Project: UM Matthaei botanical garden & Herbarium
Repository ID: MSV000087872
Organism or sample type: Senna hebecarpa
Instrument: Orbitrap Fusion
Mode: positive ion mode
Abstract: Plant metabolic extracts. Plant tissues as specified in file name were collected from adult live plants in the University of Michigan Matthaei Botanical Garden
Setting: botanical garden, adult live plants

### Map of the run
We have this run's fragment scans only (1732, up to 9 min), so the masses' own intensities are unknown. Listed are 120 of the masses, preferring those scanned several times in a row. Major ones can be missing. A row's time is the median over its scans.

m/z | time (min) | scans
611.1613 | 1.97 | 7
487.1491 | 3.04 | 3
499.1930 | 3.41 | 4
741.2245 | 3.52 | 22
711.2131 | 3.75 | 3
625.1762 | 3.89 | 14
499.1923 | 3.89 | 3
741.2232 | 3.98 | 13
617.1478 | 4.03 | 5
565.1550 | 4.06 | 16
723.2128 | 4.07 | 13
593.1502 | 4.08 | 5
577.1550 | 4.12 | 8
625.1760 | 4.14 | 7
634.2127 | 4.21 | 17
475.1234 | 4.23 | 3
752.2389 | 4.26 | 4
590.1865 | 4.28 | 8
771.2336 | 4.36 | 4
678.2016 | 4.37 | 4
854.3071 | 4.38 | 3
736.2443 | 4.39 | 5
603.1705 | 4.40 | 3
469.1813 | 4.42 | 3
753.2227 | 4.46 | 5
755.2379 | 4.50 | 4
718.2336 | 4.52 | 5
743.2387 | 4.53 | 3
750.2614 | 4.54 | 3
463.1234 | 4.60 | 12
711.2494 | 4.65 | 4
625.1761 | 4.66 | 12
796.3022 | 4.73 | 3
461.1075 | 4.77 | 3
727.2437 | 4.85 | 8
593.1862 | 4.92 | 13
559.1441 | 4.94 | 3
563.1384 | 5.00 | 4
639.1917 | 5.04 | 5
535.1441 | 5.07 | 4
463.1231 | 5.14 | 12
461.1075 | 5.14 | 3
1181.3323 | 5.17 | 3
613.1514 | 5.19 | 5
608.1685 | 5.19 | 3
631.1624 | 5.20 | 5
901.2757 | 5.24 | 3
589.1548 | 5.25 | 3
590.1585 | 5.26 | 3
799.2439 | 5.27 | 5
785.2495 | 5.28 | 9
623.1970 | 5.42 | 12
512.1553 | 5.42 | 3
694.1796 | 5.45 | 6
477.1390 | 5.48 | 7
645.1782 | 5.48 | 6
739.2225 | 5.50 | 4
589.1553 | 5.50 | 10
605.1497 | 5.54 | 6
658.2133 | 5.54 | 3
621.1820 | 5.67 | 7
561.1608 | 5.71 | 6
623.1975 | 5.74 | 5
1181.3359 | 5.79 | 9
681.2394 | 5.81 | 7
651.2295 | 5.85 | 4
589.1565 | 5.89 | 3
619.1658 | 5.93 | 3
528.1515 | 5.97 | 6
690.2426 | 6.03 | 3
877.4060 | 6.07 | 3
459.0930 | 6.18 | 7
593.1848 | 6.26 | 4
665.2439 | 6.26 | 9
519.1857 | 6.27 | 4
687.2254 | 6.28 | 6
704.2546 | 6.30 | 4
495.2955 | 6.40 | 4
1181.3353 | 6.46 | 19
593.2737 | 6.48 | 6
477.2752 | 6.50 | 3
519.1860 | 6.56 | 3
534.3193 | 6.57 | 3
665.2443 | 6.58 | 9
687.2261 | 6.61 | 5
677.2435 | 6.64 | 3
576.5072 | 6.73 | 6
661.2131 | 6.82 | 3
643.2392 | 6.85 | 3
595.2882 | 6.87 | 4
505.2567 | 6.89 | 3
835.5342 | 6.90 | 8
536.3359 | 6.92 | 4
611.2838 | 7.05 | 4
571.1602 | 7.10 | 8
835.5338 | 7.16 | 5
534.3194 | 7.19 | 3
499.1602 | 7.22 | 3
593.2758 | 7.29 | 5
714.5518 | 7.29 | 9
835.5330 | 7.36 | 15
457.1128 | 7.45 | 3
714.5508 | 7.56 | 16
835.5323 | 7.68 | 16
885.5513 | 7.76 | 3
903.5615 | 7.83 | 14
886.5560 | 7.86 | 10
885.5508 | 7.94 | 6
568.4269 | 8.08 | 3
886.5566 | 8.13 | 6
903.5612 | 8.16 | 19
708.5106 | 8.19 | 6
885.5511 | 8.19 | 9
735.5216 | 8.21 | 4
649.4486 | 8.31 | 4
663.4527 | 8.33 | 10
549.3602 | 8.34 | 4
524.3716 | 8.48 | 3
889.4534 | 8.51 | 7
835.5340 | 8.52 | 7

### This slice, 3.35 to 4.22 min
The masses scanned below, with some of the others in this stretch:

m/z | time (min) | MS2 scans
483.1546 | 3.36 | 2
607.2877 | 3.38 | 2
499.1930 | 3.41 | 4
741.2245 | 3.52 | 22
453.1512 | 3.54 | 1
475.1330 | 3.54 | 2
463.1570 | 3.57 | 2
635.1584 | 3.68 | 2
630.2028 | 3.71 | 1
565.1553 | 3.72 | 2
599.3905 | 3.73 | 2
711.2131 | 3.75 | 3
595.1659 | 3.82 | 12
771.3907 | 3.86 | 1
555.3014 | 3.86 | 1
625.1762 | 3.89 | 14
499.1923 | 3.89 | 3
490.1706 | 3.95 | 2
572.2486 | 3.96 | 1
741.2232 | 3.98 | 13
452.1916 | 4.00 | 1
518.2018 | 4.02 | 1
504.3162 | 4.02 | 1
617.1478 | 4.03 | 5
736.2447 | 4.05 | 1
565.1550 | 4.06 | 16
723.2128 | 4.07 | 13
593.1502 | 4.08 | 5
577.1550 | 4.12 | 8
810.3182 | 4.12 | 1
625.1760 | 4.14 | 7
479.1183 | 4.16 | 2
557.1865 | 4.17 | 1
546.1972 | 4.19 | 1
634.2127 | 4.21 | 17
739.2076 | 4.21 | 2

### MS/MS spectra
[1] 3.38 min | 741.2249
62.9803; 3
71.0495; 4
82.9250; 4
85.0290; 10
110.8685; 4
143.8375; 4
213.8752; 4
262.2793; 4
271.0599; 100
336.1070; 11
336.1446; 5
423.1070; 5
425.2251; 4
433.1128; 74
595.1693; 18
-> C33H41O19+; most likely C33H40O19 as [M+H]+. No structure assigned.
Peak formulas, by exact mass: 595.1693 C27H31O15+ (C6H10O4 lost); 433.1128 C21H21O10+; 423.1070 C23H19O8+; 336.1070 C13H20O10+•; 271.0599 C15H11O5+; 85.0290 C4H5O2+; 71.0495 C4H7O+

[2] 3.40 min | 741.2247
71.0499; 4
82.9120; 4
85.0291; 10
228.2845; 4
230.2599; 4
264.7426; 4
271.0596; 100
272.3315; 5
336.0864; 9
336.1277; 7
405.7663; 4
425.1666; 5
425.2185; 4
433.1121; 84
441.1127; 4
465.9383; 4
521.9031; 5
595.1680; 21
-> C33H41O19+; most likely C33H40O19 as [M+H]+. No structure assigned.
Peak formulas, by exact mass: 595.1680 C27H31O15+ (C6H10O4 lost); 433.1121 C21H21O10+; 425.2185 C22H33O8+; 425.1666 C17H29O12+; 271.0596 C15H11O5+; 85.0291 C4H5O2+; 71.0499 C4H7O+

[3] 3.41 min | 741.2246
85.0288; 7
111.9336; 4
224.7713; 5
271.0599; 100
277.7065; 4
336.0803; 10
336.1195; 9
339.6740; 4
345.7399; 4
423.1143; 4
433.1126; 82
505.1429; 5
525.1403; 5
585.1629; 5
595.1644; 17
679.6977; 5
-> C33H41O19+; most likely C33H40O19 as [M+H]+. No structure assigned.
Peak formulas, by exact mass: 595.1644 C27H31O15+ (C6H10O4 lost); 505.1429 C17H29O17+; 433.1126 C21H21O10+; 423.1143 C16H23O13+; 271.0599 C15H11O5+; 85.0288 C4H5O2+

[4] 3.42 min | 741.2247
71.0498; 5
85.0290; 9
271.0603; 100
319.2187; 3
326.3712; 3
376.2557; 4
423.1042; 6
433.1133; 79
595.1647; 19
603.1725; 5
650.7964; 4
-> C33H41O19+; most likely C33H40O19 as [M+H]+. No structure assigned.
Peak formulas, by exact mass: 603.1725 C29H31O14+ (C4H10O5 lost); 595.1647 C27H31O15+ (C6H10O4 lost); 433.1133 C21H21O10+; 271.0603 C15H11O5+; 85.0290 C4H5O2+; 71.0498 C4H7O+

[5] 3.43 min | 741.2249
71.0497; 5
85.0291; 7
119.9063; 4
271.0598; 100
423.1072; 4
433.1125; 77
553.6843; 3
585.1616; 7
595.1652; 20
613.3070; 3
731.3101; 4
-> C33H41O19+; most likely C33H40O19 as [M+H]+. No structure assigned.
Peak formulas, by exact mass: 595.1652 C27H31O15+ (C6H10O4 lost); 433.1125 C21H21O10+; 271.0598 C15H11O5+; 85.0291 C4H5O2+; 71.0497 C4H7O+

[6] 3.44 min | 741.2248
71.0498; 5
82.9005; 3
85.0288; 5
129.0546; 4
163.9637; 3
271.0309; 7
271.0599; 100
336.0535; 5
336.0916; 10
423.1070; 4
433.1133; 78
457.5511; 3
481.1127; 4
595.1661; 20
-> C33H41O19+; most likely C33H40O19 as [M+H]+. No structure assigned.
Peak formulas, by exact mass: 595.1661 C27H31O15+ (C6H10O4 lost); 433.1133 C21H21O10+; 423.1070 C23H19O8+; 271.0599 C15H11O5+; 271.0309 C7H11O11+; 85.0288 C4H5O2+; 71.0498 C4H7O+

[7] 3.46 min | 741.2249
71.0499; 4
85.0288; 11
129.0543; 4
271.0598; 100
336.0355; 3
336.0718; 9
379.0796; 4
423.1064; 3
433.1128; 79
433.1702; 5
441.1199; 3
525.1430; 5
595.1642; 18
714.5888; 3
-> C33H41O19+; most likely C33H40O19 as [M+H]+. No structure assigned.
Peak formulas, by exact mass: 595.1642 C27H31O15+ (C6H10O4 lost); 525.1430 C20H29O16+; 433.1702 C19H29O11+; 433.1128 C21H21O10+; 271.0598 C15H11O5+; 85.0288 C4H5O2+; 71.0499 C4H7O+

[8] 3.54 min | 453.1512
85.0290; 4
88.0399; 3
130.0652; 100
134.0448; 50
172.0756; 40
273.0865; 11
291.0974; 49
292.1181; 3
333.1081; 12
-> C20H25N2O10+; most likely C20H24N2O10 as [M+H]+. No structure assigned. Class: Nucleoside and nucleotide analogues.
Candidates for C20H24N2O10 [M+H]+, with the chance of each: O=C(O)CC(NC(=O)Cc1cn(C2OC(CO)C(O)C(O)C2O)c2ccccc12)C(=O)O (in silico) 0.16; not listed 0.84
Peak formulas, by exact mass: 333.1081 C16H17N2O6+ (C4H8O4 lost); 291.0974 C14H15N2O5+ (C6H10O5 lost); 273.0865 C14H13N2O4+ (C6H12O6 lost); 172.0756 C11H10NO+; 134.0448 C4H8NO4+; 130.0652 C9H8N+

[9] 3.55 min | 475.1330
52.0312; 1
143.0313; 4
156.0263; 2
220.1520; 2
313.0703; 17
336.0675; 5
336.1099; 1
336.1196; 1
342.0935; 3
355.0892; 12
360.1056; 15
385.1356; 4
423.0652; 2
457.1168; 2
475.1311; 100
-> Elutes with scan 8, and together they fit one molecule, C20H24N2O10, as [M+H]+ there and [M+Na]+ here. The ion is then C20H24N2NaO10+.
Peak formulas, by exact mass: 475.1311 precursor; 385.1356 C18H22N2NaO6+ (C2H2O4 lost); 360.1056 C16H19NNaO7+ (C4H5NO3 lost); 355.0892 C16H16N2NaO6+ (C4H8O4 lost); 342.0935 C16H17NNaO6+ (C4H7NO4 lost); 336.1196 C18H19NNaO4+ (C2H5NO6 lost); 313.0703 C17H13O6+; 156.0263 C4H7NNaO4+; 143.0313 C4H8NaO4+

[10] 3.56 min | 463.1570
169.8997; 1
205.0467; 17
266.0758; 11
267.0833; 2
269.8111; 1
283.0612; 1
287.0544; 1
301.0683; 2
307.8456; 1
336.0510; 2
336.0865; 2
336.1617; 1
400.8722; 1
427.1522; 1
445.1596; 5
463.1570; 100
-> [M+Na]+ of C21H28O10; best candidate, uncertain: COc1cc(C(O)C(CO)Oc2c(OC)cc(C(O)C(O)CO)cc2OC)ccc1O. This scan alone may not settle the call.
Candidates for C21H28O10 [M+Na]+, with the chance of each: COc1cc(C(O)C(CO)Oc2c(OC)cc(C(O)C(O)CO)cc2OC)ccc1O 0.58; not listed 0.42
Peak formulas, by exact mass: 463.1570 precursor; 301.0683 C14H14NaO6+ (C7H14O4 lost); 287.0544 C13H12NaO6+ (C8H16O4 lost); 267.0833 C11H16NaO6+ (C10H12O4 lost); 266.0758 C11H15NaO6+•; 205.0467 C9H10NaO4+

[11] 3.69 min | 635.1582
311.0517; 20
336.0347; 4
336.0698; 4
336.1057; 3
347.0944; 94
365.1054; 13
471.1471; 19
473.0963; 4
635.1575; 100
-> C27H32NaO16+; most likely C27H32O16 as [M+Na]+. No structure assigned.
Peak formulas, by exact mass: 635.1575 precursor; 471.1471 C19H28NaO12+ (C8H4O4 lost); 365.1054 C12H22NaO11+; 347.0944 C12H20NaO10+; 311.0517 C15H12NaO6+

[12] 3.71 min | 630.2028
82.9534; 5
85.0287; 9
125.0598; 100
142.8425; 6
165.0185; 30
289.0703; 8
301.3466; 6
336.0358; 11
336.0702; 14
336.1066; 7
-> Comes out with scan 11, and the two masses fit one molecule, C27H32O16, as [M+Na]+ there and [M+NH4]+ here. The ion is then C27H36NO16+.
Peak formulas, by exact mass: 336.1066 C16H18NO7+; 336.0702 C15H14NO8+; 336.0358 C14H10NO9+; 289.0703 C15H13O6+; 165.0185 C8H5O4+; 125.0598 C7H9O2+; 85.0287 C4H5O2+

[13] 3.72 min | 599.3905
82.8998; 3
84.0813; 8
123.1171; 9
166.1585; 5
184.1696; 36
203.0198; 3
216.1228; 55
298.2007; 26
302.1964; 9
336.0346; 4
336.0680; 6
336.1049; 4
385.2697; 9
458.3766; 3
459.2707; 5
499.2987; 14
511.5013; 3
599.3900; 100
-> Fragments with one fitting formula: 166.1585 C11H20N+, 123.1171 C9H15+, 84.0813 C5H10N+. Tentative formulas, best first: C31H55N2O9+, score 0.18.

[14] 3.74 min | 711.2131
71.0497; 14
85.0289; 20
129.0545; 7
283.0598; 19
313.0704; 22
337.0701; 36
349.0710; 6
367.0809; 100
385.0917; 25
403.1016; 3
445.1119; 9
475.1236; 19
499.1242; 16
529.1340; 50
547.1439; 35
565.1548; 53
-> C32H39O18+; most likely C32H38O18 as [M+H]+. No structure assigned. Class: Flavonoids.
Peak formulas, by exact mass: 565.1548 C26H29O14+ (C6H10O4 lost); 547.1439 C26H27O13+ (C6H12O5 lost); 529.1340 C26H25O12+ (C6H14O6 lost); 499.1242 C25H23O11+; 475.1236 C23H23O11+; 445.1119 C22H21O10+; 385.0917 C20H17O8+; 367.0809 C20H15O7+; 349.0710 C20H13O6+; 337.0701 C19H13O6+; 313.0704 C17H13O6+; 283.0598 C16H11O5+; 129.0545 C6H9O3+; 85.0289 C4H5O2+; 71.0497 C4H7O+

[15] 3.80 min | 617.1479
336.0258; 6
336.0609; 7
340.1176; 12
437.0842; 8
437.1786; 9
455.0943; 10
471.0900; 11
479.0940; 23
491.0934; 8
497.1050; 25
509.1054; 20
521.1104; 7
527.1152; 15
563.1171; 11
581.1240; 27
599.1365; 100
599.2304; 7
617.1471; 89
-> [M+Na]+ of C27H30O15, probably Vicenin 2, O=c1cc(-c2ccc(O)cc2)oc2c(C3OC(CO)C(O)C(O)C3O)c(O)c(C3OC(CO)C(O)C(O)C3O)c(O)c12. Class: Flavonoids.
Candidates for C27H30O15 [M+Na]+, with the chance of each: Vicenin 2, O=c1cc(-c2ccc(O)cc2)oc2c(C3OC(CO)C(O)C(O)C3O)c(O)c(C3OC(CO)C(O)C(O)C3O)c(O)c12 0.80; O=c1c(-c2ccc(O)cc2)coc2c(C3OC(CO)C(O)C(O)C3O)c(O)c(C3OC(CO)C(O)C(O)C3O)c(O)c12 0.04; not listed 0.16
Peak formulas, by exact mass: 617.1471 precursor; 599.1365 C27H28NaO14+ (H2O lost); 527.1152 C24H24NaO12+ (C3H6O3 lost); 521.1104 C27H21O11+; 509.1054 C24H22NaO11+ (C3H8O4 lost); 497.1050 C23H22NaO11+ (C4H8O4 lost); 479.0940 C23H20NaO10+ (C4H10O5 lost); 471.0900 C21H20NaO11+ (C6H10O4 lost); 455.0943 C21H20NaO10+ (C6H10O5 lost); 437.0842 C21H18NaO9+ (C6H12O6 lost)

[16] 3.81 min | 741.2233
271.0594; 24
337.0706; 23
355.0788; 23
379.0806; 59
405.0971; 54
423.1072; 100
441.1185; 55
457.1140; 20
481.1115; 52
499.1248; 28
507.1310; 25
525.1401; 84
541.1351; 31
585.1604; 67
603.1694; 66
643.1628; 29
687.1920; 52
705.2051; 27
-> C33H41O19+; most likely C33H40O19 as [M+H]+. No structure assigned. Class: Flavonoids.
Peak formulas, by exact mass: 705.2051 C33H37O17+ (2 H2O lost); 687.1920 C33H35O16+ (3 H2O lost); 603.1694 C29H31O14+ (C4H10O5 lost); 499.1248 C25H23O11+; 457.1140 C23H21O10+; 441.1185 C23H21O9+; 423.1072 C23H19O8+; 405.0971 C23H17O7+; 379.0806 C21H15O7+; 337.0706 C19H13O6+; 271.0594 C15H11O5+

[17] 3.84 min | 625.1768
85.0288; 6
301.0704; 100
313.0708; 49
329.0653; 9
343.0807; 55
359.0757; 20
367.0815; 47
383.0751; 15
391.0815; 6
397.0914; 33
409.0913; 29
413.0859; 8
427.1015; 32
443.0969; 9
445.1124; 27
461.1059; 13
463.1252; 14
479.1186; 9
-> Ion formula C28H33O16+; adduct and structure open.
Peak formulas, by exact mass: 479.1186 C22H23O12+ (C6H10O4 lost); 463.1252 C22H23O11+ (C6H10O5 lost); 461.1059 C22H21O11+ (C6H12O5 lost); 445.1124 C22H21O10+ (C6H12O6 lost); 443.0969 C22H19O10+ (C6H14O6 lost); 427.1015 C22H19O9+ (C6H14O7 lost); 413.0859 C21H17O9+; 397.0914 C21H17O8+; 383.0751 C20H15O8+; 367.0815 C20H15O7+; 359.0757 C18H15O8+; 343.0807 C18H15O7+; 329.0653 C17H13O7+; 313.0708 C17H13O6+; 301.0704 C16H13O6+; 85.0288 C4H5O2+

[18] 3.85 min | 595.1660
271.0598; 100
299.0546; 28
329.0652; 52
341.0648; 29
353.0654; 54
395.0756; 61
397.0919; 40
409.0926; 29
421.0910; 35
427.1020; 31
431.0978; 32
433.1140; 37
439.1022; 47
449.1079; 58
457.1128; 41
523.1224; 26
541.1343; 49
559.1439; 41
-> Ion formula C27H31O15+; adduct and structure open.
Peak formulas, by exact mass: 559.1439 C27H27O13+ (2 H2O lost); 541.1343 C27H25O12+ (3 H2O lost); 523.1224 C27H23O11+; 457.1128 C23H21O10+ (C4H10O5 lost); 449.1079 C21H21O11+ (C6H10O4 lost); 433.1140 C21H21O10+ (C6H10O5 lost); 431.0978 C21H19O10+ (C6H12O5 lost); 427.1020 C22H19O9+ (C5H12O6 lost); 397.0919 C21H17O8+ (C6H14O7 lost); 353.0654 C19H13O7+; 341.0648 C18H13O7+; 329.0652 C17H13O7+; 299.0546 C16H11O6+; 271.0598 C15H11O5+

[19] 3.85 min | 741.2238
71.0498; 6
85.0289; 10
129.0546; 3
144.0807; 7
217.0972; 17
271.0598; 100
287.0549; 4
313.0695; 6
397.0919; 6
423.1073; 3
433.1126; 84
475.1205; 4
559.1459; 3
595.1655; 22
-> C33H41O19+; most likely C33H40O19 as [M+H]+. No structure assigned.
Peak formulas, by exact mass: 595.1655 C27H31O15+ (C6H10O4 lost); 433.1126 C21H21O10+; 397.0919 C21H17O8+; 313.0695 C17H13O6+; 271.0598 C15H11O5+; 85.0289 C4H5O2+; 71.0498 C4H7O+

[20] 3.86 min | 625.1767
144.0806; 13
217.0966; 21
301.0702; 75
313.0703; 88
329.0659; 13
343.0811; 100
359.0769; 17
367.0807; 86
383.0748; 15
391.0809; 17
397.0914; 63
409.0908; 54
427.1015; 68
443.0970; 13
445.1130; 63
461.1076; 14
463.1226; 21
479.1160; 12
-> Ion formula C28H33O16+; adduct and structure open. Class: Flavonoids.
Peak formulas, by exact mass: 463.1226 C22H23O11+ (C6H10O5 lost); 461.1076 C22H21O11+ (C6H12O5 lost); 445.1130 C22H21O10+ (C6H12O6 lost); 443.0970 C22H19O10+ (C6H14O6 lost); 427.1015 C22H19O9+ (C6H14O7 lost); 397.0914 C21H17O8+; 383.0748 C20H15O8+; 367.0807 C20H15O7+; 359.0769 C18H15O8+; 343.0811 C18H15O7+; 329.0659 C17H13O7+; 313.0703 C17H13O6+; 301.0702 C16H13O6+

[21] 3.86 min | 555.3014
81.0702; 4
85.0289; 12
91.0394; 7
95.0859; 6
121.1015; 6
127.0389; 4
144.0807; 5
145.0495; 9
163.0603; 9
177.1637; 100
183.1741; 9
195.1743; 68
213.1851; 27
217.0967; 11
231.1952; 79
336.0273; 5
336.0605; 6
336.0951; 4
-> C25H47O13+; most likely C25H46O13 as [M+H]+. No structure assigned. Class: Prenol lipids.
Peak formulas, by exact mass: 231.1952 C13H27O3+; 213.1851 C13H25O2+; 195.1743 C13H23O+; 183.1741 C12H23O+; 177.1637 C13H21+; 163.0603 C6H11O5+; 145.0495 C6H9O4+; 121.1015 C9H13+; 95.0859 C7H11+; 91.0394 C3H7O3+; 85.0289 C4H5O2+; 81.0702 C6H9+

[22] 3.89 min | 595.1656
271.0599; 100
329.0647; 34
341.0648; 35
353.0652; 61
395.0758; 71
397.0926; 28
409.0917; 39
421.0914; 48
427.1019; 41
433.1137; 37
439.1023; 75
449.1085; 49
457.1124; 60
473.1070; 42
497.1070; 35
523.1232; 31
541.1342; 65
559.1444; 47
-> Ion formula C27H31O15+; adduct and structure open.
Peak formulas, by exact mass: 559.1444 C27H27O13+ (2 H2O lost); 541.1342 C27H25O12+ (3 H2O lost); 523.1232 C27H23O11+; 497.1070 C25H21O11+; 473.1070 C23H21O11+ (C4H10O4 lost); 457.1124 C23H21O10+ (C4H10O5 lost); 449.1085 C21H21O11+ (C6H10O4 lost); 433.1137 C21H21O10+ (C6H10O5 lost); 427.1019 C22H19O9+ (C5H12O6 lost); 397.0926 C21H17O8+ (C6H14O7 lost); 353.0652 C19H13O7+; 341.0648 C18H13O7+; 329.0647 C17H13O7+; 271.0599 C15H11O5+

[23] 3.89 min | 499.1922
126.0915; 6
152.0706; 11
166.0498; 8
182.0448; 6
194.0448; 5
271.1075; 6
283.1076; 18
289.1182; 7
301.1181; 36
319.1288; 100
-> C22H31N2O11+; most likely C22H30N2O11 as [M+H]+. No structure assigned.
Peak formulas, by exact mass: 319.1288 C16H19N2O5+ (C6H12O6 lost); 301.1181 C16H17N2O4+ (C6H14O7 lost); 289.1182 C15H17N2O4+; 271.1075 C15H15N2O3+; 194.0448 C9H8NO4+; 182.0448 C8H8NO4+; 166.0498 C8H8NO3+; 152.0706 C8H10NO2+; 126.0915 C7H12NO+

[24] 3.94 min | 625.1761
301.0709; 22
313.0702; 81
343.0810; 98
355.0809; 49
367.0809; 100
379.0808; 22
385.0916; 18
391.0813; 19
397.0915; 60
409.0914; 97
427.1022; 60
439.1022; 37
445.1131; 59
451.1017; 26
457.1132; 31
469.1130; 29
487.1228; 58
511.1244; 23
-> Ion formula C28H33O16+; adduct and structure open.
Peak formulas, by exact mass: 511.1244 C26H23O11+; 487.1228 C24H23O11+ (C4H10O5 lost); 457.1132 C23H21O10+ (C5H12O6 lost); 445.1131 C22H21O10+ (C6H12O6 lost); 427.1022 C22H19O9+ (C6H14O7 lost); 397.0915 C21H17O8+; 385.0916 C20H17O8+; 367.0809 C20H15O7+; 355.0809 C19H15O7+; 343.0810 C18H15O7+; 313.0702 C17H13O6+; 301.0709 C16H13O6+

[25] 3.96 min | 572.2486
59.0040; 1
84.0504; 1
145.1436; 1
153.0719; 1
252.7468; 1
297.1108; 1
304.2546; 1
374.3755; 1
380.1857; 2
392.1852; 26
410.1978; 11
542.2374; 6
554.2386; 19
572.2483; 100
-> C30H38NO10+; most likely C30H37NO10 as [M+H]+. No structure assigned.
Peak formulas, by exact mass: 572.2483 precursor; 554.2386 C30H36NO9+ (H2O lost); 542.2374 C29H36NO9+ (CH2O lost); 410.1978 C24H28NO5+ (C6H10O5 lost); 392.1852 C24H26NO4+ (C6H12O6 lost); 380.1857 C23H26NO4+ (C7H12O6 lost)

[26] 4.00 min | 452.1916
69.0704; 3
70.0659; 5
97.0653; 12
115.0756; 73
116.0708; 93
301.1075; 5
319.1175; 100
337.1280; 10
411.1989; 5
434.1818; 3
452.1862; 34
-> Ion formula probably C22H30NO9+.
Peak formulas, by exact mass: 337.1280 C17H21O7+ (C5H9NO2 lost); 319.1175 C17H19O6+ (C5H11NO3 lost); 301.1075 C17H17O5+ (C5H13NO4 lost); 116.0708 C5H10NO2+; 115.0756 C6H11O2+; 97.0653 C6H9O+; 70.0659 C4H8N+

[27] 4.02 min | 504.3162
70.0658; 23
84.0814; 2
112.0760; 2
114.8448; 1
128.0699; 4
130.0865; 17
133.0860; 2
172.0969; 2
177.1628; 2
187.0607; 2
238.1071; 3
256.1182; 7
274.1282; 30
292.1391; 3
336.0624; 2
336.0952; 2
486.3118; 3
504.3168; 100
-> Tentative formulas, best first: C25H46NO9+, score 0.68. Under C25H46NO9+: fragment formulas: 292.1391 C12H22NO7+, 274.1282 C12H20NO6+, 256.1182 C12H18NO5+, 238.1071 C12H16NO4+, 187.0607 C8H11O5+, 172.0969 C8H14NO3+, 133.0860 C6H13O3+.

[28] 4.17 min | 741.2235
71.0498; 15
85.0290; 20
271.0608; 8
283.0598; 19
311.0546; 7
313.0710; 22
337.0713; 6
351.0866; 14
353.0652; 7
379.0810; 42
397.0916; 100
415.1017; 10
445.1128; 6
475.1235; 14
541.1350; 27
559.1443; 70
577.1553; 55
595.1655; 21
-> C33H41O19+; most likely C33H40O19 as [M+H]+. No structure assigned. Class: Flavonoids.
Peak formulas, by exact mass: 595.1655 C27H31O15+ (C6H10O4 lost); 577.1553 C27H29O14+ (C6H12O5 lost); 559.1443 C27H27O13+ (C6H14O6 lost); 475.1235 C23H23O11+; 445.1128 C22H21O10+; 415.1017 C21H19O9+; 397.0916 C21H17O8+; 379.0810 C21H15O7+; 353.0652 C19H13O7+; 351.0866 C20H15O6+; 337.0713 C19H13O6+; 313.0710 C17H13O6+; 311.0546 C17H11O6+; 283.0598 C16H11O5+; 271.0608 C15H11O5+; 85.0290 C4H5O2+; 71.0498 C4H7O+

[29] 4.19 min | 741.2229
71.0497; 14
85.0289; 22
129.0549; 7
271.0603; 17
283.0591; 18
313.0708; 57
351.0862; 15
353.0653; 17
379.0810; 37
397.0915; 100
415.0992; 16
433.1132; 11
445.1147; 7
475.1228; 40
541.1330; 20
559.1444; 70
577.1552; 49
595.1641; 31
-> C33H41O19+; most likely C33H40O19 as [M+H]+. No structure assigned. Class: Flavonoids.
Peak formulas, by exact mass: 595.1641 C27H31O15+ (C6H10O4 lost); 577.1552 C27H29O14+ (C6H12O5 lost); 559.1444 C27H27O13+ (C6H14O6 lost); 475.1228 C23H23O11+; 445.1147 C22H21O10+; 433.1132 C21H21O10+; 397.0915 C21H17O8+; 379.0810 C21H15O7+; 353.0653 C19H13O7+; 351.0862 C20H15O6+; 313.0708 C17H13O6+; 283.0591 C16H11O5+; 271.0603 C15H11O5+; 129.0549 C6H9O3+; 85.0289 C4H5O2+; 71.0497 C4H7O+

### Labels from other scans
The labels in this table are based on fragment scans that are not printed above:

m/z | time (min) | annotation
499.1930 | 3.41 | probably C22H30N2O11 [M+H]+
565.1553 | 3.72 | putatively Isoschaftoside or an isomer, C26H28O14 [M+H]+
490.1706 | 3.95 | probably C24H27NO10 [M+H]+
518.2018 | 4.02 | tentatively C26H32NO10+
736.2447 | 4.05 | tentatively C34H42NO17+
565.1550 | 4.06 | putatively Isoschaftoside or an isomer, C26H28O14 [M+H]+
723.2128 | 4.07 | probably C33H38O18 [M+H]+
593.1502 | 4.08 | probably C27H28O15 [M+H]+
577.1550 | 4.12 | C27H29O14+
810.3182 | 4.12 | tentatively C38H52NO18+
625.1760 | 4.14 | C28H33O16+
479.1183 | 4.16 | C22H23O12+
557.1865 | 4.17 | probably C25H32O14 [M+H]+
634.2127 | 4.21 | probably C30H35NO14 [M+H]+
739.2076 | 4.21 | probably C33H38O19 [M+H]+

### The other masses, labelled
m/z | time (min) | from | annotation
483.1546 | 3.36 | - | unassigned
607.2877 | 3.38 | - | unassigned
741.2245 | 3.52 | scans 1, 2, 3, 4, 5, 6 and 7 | probably C33H40O19 [M+H]+
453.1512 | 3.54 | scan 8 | probably C20H24N2O10 [M+H]+
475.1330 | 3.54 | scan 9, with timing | probably [M+Na]+ of the molecule that gives 453.1512 (C20H24N2O10)
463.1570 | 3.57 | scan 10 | tentatively COc1cc(C(O)C(CO)Oc2c(OC)cc(C(O)C(O)CO)cc2OC)ccc1O, C21H28O10 [M+Na]+
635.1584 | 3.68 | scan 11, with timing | probably [M+Na]+ of the molecule that gives 630.2028 (C27H32O16)
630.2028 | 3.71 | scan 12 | probably C27H32O16 [M+NH4]+
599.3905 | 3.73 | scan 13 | unassigned
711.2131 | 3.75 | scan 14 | probably C32H38O18 [M+H]+
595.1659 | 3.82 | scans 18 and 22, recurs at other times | C27H31O15+ (perhaps background, or a peak's tail)
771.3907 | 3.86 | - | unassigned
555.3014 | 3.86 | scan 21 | probably C25H46O13 [M+H]+
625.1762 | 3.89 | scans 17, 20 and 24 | C28H33O16+
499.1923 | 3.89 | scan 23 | probably C22H30N2O11 [M+H]+
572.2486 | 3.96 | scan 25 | probably C30H37NO10 [M+H]+
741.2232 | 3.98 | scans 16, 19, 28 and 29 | probably C33H40O19 [M+H]+
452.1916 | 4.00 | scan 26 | tentatively C22H30NO9+
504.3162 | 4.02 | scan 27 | unassigned
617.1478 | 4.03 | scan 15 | likely Vicenin 2, C27H30O15 [M+Na]+
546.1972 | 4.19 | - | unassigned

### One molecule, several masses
- At 3.54 min, 2 masses probably come from one molecule, C20H24N2O10: 453.1512 [M+H]+ and 475.1330 [M+Na]+.
- At 3.71 min, 2 masses probably come from one molecule, C27H32O16: 630.2028 [M+NH4]+ and 635.1584 [M+Na]+.